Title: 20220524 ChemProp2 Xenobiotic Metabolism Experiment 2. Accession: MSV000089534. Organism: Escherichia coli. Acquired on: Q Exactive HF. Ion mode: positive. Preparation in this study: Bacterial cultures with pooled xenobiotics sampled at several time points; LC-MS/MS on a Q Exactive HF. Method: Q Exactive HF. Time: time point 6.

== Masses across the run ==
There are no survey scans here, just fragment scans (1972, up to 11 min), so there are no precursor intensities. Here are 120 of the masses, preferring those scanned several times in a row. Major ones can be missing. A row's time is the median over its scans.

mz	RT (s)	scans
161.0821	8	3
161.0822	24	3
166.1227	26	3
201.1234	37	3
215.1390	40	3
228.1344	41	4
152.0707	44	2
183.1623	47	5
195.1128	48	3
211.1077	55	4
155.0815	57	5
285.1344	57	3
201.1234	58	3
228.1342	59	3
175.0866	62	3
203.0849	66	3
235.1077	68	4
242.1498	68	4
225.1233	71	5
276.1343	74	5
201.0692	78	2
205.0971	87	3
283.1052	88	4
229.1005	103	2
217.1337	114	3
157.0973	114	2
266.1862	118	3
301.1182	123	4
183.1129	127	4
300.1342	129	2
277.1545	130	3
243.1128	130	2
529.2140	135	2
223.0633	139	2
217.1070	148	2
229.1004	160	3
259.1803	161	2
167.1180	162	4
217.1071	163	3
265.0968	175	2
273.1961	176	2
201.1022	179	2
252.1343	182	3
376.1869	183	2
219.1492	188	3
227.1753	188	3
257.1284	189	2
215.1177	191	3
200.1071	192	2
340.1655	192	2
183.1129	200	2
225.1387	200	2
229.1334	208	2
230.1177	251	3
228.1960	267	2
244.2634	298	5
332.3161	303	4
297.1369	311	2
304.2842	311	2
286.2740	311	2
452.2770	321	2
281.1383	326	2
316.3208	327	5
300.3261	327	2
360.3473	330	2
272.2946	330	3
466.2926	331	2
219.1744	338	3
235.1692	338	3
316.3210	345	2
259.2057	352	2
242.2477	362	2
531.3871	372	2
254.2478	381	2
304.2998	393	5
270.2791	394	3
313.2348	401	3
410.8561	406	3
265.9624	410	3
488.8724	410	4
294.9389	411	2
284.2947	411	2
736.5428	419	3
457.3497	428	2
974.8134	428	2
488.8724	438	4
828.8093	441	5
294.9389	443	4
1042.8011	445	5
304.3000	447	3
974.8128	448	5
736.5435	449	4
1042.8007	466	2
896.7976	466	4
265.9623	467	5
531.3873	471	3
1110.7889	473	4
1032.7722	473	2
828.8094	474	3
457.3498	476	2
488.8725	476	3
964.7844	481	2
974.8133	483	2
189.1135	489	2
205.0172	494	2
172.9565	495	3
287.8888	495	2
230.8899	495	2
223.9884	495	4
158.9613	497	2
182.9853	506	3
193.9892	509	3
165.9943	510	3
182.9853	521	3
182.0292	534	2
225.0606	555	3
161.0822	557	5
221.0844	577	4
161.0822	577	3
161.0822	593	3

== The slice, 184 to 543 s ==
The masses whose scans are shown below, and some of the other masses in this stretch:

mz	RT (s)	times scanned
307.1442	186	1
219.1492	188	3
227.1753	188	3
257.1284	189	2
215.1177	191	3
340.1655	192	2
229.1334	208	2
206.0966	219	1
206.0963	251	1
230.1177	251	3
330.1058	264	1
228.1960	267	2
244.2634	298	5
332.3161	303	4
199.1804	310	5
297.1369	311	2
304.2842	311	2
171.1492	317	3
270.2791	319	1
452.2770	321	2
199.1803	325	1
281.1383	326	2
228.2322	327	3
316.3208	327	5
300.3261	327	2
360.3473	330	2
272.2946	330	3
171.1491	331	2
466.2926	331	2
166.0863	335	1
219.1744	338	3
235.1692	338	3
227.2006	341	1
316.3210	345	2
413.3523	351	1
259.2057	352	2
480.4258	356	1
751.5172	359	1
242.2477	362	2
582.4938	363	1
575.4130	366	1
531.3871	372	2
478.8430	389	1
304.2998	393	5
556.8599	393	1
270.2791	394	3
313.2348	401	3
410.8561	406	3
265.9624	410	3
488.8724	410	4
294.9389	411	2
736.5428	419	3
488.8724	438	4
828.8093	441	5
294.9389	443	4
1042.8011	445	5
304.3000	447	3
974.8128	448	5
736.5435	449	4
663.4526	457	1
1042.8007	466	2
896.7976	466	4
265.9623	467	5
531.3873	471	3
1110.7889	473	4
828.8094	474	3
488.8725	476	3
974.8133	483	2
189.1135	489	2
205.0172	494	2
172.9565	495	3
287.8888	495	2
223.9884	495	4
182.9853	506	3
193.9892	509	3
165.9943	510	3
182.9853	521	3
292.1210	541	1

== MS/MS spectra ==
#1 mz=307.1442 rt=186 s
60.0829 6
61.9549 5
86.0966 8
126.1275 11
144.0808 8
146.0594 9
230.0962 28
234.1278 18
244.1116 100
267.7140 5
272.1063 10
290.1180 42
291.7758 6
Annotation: [M+H]+ of C19H18N2O2; best candidate, uncertain: O=C(O)C1Cc2c([nH]c3ccccc23)C(Cc2ccccc2)N1.
Possible structures for C19H18N2O2 [M+H]+ (probability):
  0.68 O=C(O)C1Cc2c([nH]c3ccccc23)C(Cc2ccccc2)N1
  0.32 other
Annotated peaks:
  86.0966: C5H12N+
  144.0808: C10H10N+ loss of C9H9NO2
  146.0594: C9H8NO+ loss of C10H11NO
  230.0962: C17H12N+ loss of C2H7NO2
  234.1278: C17H16N+ loss of C2H3NO2
  244.1116: C18H14N+ loss of CH5NO2
  290.1180: C19H16NO2+ loss of NH3

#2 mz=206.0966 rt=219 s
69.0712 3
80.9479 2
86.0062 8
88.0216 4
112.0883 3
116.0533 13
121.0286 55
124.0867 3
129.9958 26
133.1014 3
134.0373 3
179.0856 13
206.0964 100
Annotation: Neutral losses: HCN to 179.0856.

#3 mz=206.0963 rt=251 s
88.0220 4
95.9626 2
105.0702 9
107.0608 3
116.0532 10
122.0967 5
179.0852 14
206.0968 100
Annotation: Composition C15H12N+; not identified further.

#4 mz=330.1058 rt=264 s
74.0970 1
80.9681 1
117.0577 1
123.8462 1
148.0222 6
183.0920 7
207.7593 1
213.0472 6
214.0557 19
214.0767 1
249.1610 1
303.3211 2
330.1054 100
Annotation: Ion formula probably C20H16N3S+.
Annotated peaks:
  148.0222: C8H6NS+ loss of C12H10N2
  183.0920: C12H11N2+ loss of C8H5NS
  214.0557: C12H10N2S+•
  330.1054: C20H16N3S+ (precursor)

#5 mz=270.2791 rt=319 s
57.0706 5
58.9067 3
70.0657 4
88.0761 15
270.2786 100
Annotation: [M+H]+ of C17H35NO; a weak lead is 4-tridecylmorpholine, CCCCCCCCCCCCCN1CCOCC1 or something close to it.
Annotated peaks:
  57.0706: C4H9+
  70.0657: C4H8N+
  88.0761: C4H10NO+ loss of C13H26
  270.2786: C17H36NO+ (precursor)

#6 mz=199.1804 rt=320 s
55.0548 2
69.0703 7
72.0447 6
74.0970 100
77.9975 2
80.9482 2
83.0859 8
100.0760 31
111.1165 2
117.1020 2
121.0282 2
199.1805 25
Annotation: Likely formula C11H22N2O ([M+H]+, ion C11H23N2O+). Class: Organic carbonic acids and derivatives.
Possible structures for C11H22N2O [M+H]+ (probability):
  0.20 3-cyclohexyl-1,1-diethylurea, CCN(CC)C(=O)NC1CCCCC1
  0.80 other
Annotated peaks:
  69.0703: C5H9+ loss of C6H14N2O
  72.0447: C3H6NO+ loss of C8H17N
  74.0970: C4H12N+ loss of C7H11NO
  83.0859: C6H11+ loss of C5H12N2O
  100.0760: C5H10NO+ loss of C6H13N
  199.1805: C11H23N2O+ (precursor)

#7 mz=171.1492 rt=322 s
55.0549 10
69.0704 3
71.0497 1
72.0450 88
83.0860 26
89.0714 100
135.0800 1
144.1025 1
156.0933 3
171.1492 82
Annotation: Likely formula C9H18N2O ([M+H]+, ion C9H19N2O+).
Possible structures for C9H18N2O [M+H]+ (probability):
  0.28 3-Cyclohexyl-1,1-dimethylurea, CN(C)C(=O)NC1CCCCC1
  0.72 other
Annotated peaks:
  55.0549: C4H7+ loss of C5H12N2O
  72.0450: C3H6NO+ loss of C6H13N
  83.0860: C6H11+ loss of C3H8N2O
  89.0714: C3H9N2O+ loss of C6H10
  171.1492: C9H19N2O+ (precursor)

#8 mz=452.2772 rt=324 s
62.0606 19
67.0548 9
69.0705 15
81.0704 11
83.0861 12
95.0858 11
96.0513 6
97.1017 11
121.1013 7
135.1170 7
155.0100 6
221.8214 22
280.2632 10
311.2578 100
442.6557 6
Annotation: Lipid: LPE 16:1 (C21H42NO7P, [M+H]+).
Annotated peaks:
  62.0606: C2H8NO+
  67.0548: C5H7+
  69.0705: C5H9+
  81.0704: C6H9+
  83.0861: C6H11+
  95.0858: C7H11+
  97.1017: C7H13+
  121.1013: C9H13+
  135.1170: C10H15+
  155.0100: C3H8O5P+
  280.2632: C18H34NO+ loss of C3H9O6P
  311.2578: C19H35O3+ loss of C2H8NO4P

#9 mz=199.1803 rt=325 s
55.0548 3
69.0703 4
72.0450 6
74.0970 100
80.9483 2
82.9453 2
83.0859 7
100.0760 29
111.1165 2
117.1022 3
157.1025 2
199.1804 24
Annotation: Likely formula C11H22N2O ([M+H]+, ion C11H23N2O+).
Possible structures for C11H22N2O [M+H]+ (probability):
  0.20 3-cyclohexyl-1,1-diethylurea, CCN(CC)C(=O)NC1CCCCC1
  0.80 other
Annotated peaks:
  69.0703: C5H9+ loss of C6H14N2O
  72.0450: C3H6NO+ loss of C8H17N
  74.0970: C4H12N+ loss of C7H11NO
  83.0859: C6H11+ loss of C5H12N2O
  100.0760: C5H10NO+ loss of C6H13N
  199.1804: C11H23N2O+ (precursor)

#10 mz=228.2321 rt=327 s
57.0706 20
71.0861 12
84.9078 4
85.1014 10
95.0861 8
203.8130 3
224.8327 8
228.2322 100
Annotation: Composition C14H30NO+; not identified further.
Annotated peaks:
  57.0706: C4H9+ loss of C10H21NO
  71.0861: C5H11+ loss of C9H19NO
  85.1014: C6H13+ loss of C8H17NO
  95.0861: C7H11+
  228.2322: C14H30NO+ (precursor)

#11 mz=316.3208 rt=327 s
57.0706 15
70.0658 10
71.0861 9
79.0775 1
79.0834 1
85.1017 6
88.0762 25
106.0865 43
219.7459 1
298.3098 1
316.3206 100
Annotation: Composition C19H42NO2+; not identified further.
Annotated peaks:
  57.0706: C4H9+
  71.0861: C5H11+
  85.1017: C6H13+
  316.3206: C19H42NO2+ (precursor)

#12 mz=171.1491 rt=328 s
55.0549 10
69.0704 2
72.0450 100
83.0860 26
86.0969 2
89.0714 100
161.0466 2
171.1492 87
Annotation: Likely formula C9H18N2O ([M+H]+, ion C9H19N2O+).
Possible structures for C9H18N2O [M+H]+ (probability):
  0.28 3-Cyclohexyl-1,1-dimethylurea, CN(C)C(=O)NC1CCCCC1
  0.72 other
Annotated peaks:
  55.0549: C4H7+ loss of C5H12N2O
  72.0450: C3H6NO+ loss of C6H13N
  83.0860: C6H11+ loss of C3H8N2O
  89.0714: C3H9N2O+ loss of C6H10
  171.1492: C9H19N2O+ (precursor)

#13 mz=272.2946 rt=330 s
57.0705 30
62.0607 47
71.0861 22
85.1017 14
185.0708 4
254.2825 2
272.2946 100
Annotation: Likely formula C17H37NO ([M+H]+, ion C17H38NO+).
Possible structures for C17H37NO [M+H]+ (probability):
  0.12 CCCCCCCCCCCCCC(C)NCCO (in silico)
  0.10 2-pentadecoxyethanamine, CCCCCCCCCCCCCCCOCCN
  0.78 other
Annotated peaks:
  57.0705: C4H9+
  62.0607: C2H8NO+
  71.0861: C5H11+
  85.1017: C6H13+ loss of C11H25NO
  272.2946: C17H38NO+ (precursor)

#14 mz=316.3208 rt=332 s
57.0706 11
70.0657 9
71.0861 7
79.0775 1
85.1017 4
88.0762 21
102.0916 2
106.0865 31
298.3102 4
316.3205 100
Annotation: Composition C19H42NO2+; not identified further.
Annotated peaks:
  57.0706: C4H9+
  71.0861: C5H11+
  85.1017: C6H13+
  298.3102: C19H40NO+ loss of H2O
  316.3205: C19H42NO2+ (precursor)

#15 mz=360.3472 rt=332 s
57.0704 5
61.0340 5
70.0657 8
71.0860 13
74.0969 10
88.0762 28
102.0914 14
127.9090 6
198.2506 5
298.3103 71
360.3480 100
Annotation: Composition C21H46NO3+; not identified further.
Annotated peaks:
  57.0704: C4H9+
  70.0657: C4H8N+
  71.0860: C5H11+
  74.0969: C4H12N+
  88.0762: C4H10NO+
  102.0914: C5H12NO+
  298.3103: C19H40NO+ loss of C2H6O2
  360.3480: C21H46NO3+ (precursor)

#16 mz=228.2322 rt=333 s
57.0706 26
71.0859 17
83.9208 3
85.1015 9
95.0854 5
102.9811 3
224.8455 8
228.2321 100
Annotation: Composition C14H30NO+; not identified further.
Annotated peaks:
  57.0706: C4H9+ loss of C10H21NO
  71.0859: C5H11+ loss of C9H19NO
  85.1015: C6H13+ loss of C8H17NO
  95.0854: C7H11+
  228.2321: C14H30NO+ (precursor)

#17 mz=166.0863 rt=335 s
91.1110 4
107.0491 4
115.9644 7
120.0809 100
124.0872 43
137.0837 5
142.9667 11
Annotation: Likely Phenylalanine, NC(Cc1ccccc1)C(=O)O (C9H11NO2, [M+H]+).
Possible structures for C9H11NO2 [M+H]+ (probability):
  0.88 Phenylalanine, NC(Cc1ccccc1)C(=O)O
  0.12 other
Annotated peaks:
  107.0491: C7H7O+ loss of C2H5NO
  120.0809: C8H10N+ phenylalanine immonium

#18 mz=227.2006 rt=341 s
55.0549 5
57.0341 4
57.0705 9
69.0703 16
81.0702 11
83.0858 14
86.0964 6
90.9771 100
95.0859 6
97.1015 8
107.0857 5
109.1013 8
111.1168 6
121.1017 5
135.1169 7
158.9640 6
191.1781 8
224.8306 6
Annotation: Likely formula C14H26O2 ([M+H]+, ion C14H27O2+). Some main peaks are unassigned, so the spectrum may be mixed.

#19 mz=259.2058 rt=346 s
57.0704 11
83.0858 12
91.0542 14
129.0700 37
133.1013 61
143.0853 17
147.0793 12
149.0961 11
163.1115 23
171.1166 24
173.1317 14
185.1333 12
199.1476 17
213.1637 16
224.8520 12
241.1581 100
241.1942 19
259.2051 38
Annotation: Composition C18H27O+; not identified further.
Annotated peaks:
  57.0704: C4H9+
  83.0858: C6H11+ loss of C12H16O
  91.0542: C7H7+ loss of C11H20O
  129.0700: C10H9+ loss of C8H18O
  133.1013: C10H13+ loss of C8H14O
  143.0853: C11H11+ loss of C7H16O
  149.0961: C10H13O+ loss of C8H14
  163.1115: C11H15O+ loss of C7H12
  171.1166: C13H15+ loss of C5H12O
  173.1317: C13H17+ loss of C5H10O
  185.1333: C14H17+ loss of C4H10O
  199.1476: C15H19+ loss of C3H8O
  213.1637: C16H21+ loss of C2H6O
  259.2051: C18H27O+ (precursor)

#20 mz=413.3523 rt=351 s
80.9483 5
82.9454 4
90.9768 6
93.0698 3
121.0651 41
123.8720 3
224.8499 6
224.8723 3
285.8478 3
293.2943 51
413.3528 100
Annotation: Likely formula C27H44N2O ([M+H]+, ion C27H45N2O+).

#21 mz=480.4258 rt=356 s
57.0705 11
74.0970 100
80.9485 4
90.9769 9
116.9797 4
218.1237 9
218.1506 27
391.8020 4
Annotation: Ion formula probably C26H58NO6+. A better scan would help confirm this.
Annotated peaks:
  57.0705: C4H9+

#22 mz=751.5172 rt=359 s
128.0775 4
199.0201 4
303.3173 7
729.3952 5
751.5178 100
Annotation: Ion formula probably C37H76NaO13+. Another ion of the same compound would help confirm this.

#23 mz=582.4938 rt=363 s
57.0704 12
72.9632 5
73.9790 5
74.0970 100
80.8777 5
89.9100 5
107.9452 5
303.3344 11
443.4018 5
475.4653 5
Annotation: Small ions: 74.0970 C4H12N+, 57.0704 C4H9+.

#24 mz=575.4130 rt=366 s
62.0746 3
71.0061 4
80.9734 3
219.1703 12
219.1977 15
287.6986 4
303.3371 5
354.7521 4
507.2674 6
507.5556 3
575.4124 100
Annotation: Composition C29H60NaO9+; not identified further. Another ion of the same compound would help confirm this.

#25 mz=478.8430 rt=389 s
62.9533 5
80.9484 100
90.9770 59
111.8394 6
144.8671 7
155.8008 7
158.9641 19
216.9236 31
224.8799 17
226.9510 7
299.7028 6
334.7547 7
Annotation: Reads as inorganic or metal-containing ion.

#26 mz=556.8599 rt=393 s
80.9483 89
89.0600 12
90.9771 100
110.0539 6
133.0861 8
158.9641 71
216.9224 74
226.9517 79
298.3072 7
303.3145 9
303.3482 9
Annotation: Reads as inorganic or metal-containing ion.

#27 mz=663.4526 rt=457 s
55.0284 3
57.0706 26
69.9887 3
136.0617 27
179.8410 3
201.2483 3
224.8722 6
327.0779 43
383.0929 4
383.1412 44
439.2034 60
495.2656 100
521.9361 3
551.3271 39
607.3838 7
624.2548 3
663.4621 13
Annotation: Small ions: 136.0617 C5H6N5+. Possible markers: 136.0617 (protonated adenine). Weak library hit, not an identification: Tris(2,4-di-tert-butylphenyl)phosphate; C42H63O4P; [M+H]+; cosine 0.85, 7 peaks.

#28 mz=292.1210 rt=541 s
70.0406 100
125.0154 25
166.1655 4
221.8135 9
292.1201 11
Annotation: [M+H]+ of C15H18ClN3O; best candidate, uncertain: Uniconazole, CC(C)(C)C(O)C(=Cc1ccc(Cl)cc1)n1cncn1.
Possible structures for C15H18ClN3O [M+H]+ (probability):
  0.68 Uniconazole, CC(C)(C)C(O)C(=Cc1ccc(Cl)cc1)n1cncn1
  0.32 other
Annotated peaks:
  125.0154: C7H6Cl+ loss of C8H13N3O
  292.1201: C15H19ClN3O+ (precursor)

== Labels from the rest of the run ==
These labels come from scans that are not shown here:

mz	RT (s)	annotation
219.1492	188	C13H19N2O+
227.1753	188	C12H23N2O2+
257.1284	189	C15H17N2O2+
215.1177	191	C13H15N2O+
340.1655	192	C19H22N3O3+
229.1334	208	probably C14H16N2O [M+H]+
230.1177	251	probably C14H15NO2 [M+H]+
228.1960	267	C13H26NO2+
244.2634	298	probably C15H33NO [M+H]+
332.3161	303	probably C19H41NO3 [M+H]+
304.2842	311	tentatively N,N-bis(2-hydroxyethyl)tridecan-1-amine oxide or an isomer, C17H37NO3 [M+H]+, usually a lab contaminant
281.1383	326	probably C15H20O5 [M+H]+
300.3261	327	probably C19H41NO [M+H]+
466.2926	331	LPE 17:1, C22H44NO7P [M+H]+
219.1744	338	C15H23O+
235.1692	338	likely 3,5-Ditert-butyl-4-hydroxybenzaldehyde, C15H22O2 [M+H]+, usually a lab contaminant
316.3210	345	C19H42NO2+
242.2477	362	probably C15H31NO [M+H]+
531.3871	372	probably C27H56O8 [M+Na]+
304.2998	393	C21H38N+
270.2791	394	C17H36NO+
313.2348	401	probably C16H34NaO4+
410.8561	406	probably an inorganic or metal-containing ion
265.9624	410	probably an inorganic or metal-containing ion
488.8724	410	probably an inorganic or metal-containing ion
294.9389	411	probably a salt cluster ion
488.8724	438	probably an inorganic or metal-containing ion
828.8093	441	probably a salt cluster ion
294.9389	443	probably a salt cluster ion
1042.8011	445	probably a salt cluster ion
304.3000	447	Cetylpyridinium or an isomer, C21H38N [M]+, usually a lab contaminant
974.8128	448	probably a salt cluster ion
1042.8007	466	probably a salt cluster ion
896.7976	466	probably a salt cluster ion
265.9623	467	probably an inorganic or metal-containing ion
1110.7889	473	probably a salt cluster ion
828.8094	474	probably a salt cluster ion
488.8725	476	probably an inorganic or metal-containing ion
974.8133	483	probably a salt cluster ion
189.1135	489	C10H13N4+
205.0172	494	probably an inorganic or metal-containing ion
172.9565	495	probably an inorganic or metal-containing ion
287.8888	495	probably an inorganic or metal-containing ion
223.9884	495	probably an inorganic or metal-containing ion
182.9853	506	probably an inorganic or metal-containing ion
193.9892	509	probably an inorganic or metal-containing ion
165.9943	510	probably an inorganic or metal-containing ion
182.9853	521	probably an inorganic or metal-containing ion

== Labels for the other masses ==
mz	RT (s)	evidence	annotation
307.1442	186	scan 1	tentatively O=C(O)C1Cc2c([nH]c3ccccc23)C(Cc2ccccc2)N1, C19H18N2O2 [M+H]+
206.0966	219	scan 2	not assigned
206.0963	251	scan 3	probably C15H12N+
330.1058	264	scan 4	tentatively C20H16N3S+
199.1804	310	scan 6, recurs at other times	probably C11H22N2O [M+H]+ (perhaps background, or a peak's tail)
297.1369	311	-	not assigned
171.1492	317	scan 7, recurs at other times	probably C9H18N2O [M+H]+ (perhaps background, or a peak's tail)
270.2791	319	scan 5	tentatively 4-tridecylmorpholine or an isomer, C17H35NO [M+H]+, usually a lab contaminant
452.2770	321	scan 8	LPE 16:1, C21H42NO7P [M+H]+
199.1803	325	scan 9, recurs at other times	probably C11H22N2O [M+H]+ (perhaps background, or a peak's tail)
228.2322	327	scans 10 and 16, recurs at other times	C14H30NO+ (perhaps background, or a peak's tail)
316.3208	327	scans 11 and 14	C19H42NO2+
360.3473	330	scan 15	C21H46NO3+
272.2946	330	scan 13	probably C17H37NO [M+H]+
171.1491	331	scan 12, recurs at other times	probably C9H18N2O [M+H]+ (perhaps background, or a peak's tail)
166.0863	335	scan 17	likely Phenylalanine, C9H11NO2 [M+H]+
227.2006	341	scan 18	probably C14H26O2 [M+H]+ (the spectrum may be mixed)
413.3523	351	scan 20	probably C27H44N2O [M+H]+
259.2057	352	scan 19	C18H27O+
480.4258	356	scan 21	tentatively C26H58NO6+
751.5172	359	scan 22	tentatively C37H76NaO13+
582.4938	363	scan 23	not assigned
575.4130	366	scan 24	probably C29H60NaO9+
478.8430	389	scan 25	probably an inorganic or metal-containing ion
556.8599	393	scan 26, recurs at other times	probably an inorganic or metal-containing ion (perhaps background, or a peak's tail)
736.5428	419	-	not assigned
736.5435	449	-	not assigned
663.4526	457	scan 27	not assigned
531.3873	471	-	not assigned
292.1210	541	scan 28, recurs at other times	tentatively Uniconazole, C15H18ClN3O [M+H]+ (perhaps background, or a peak's tail)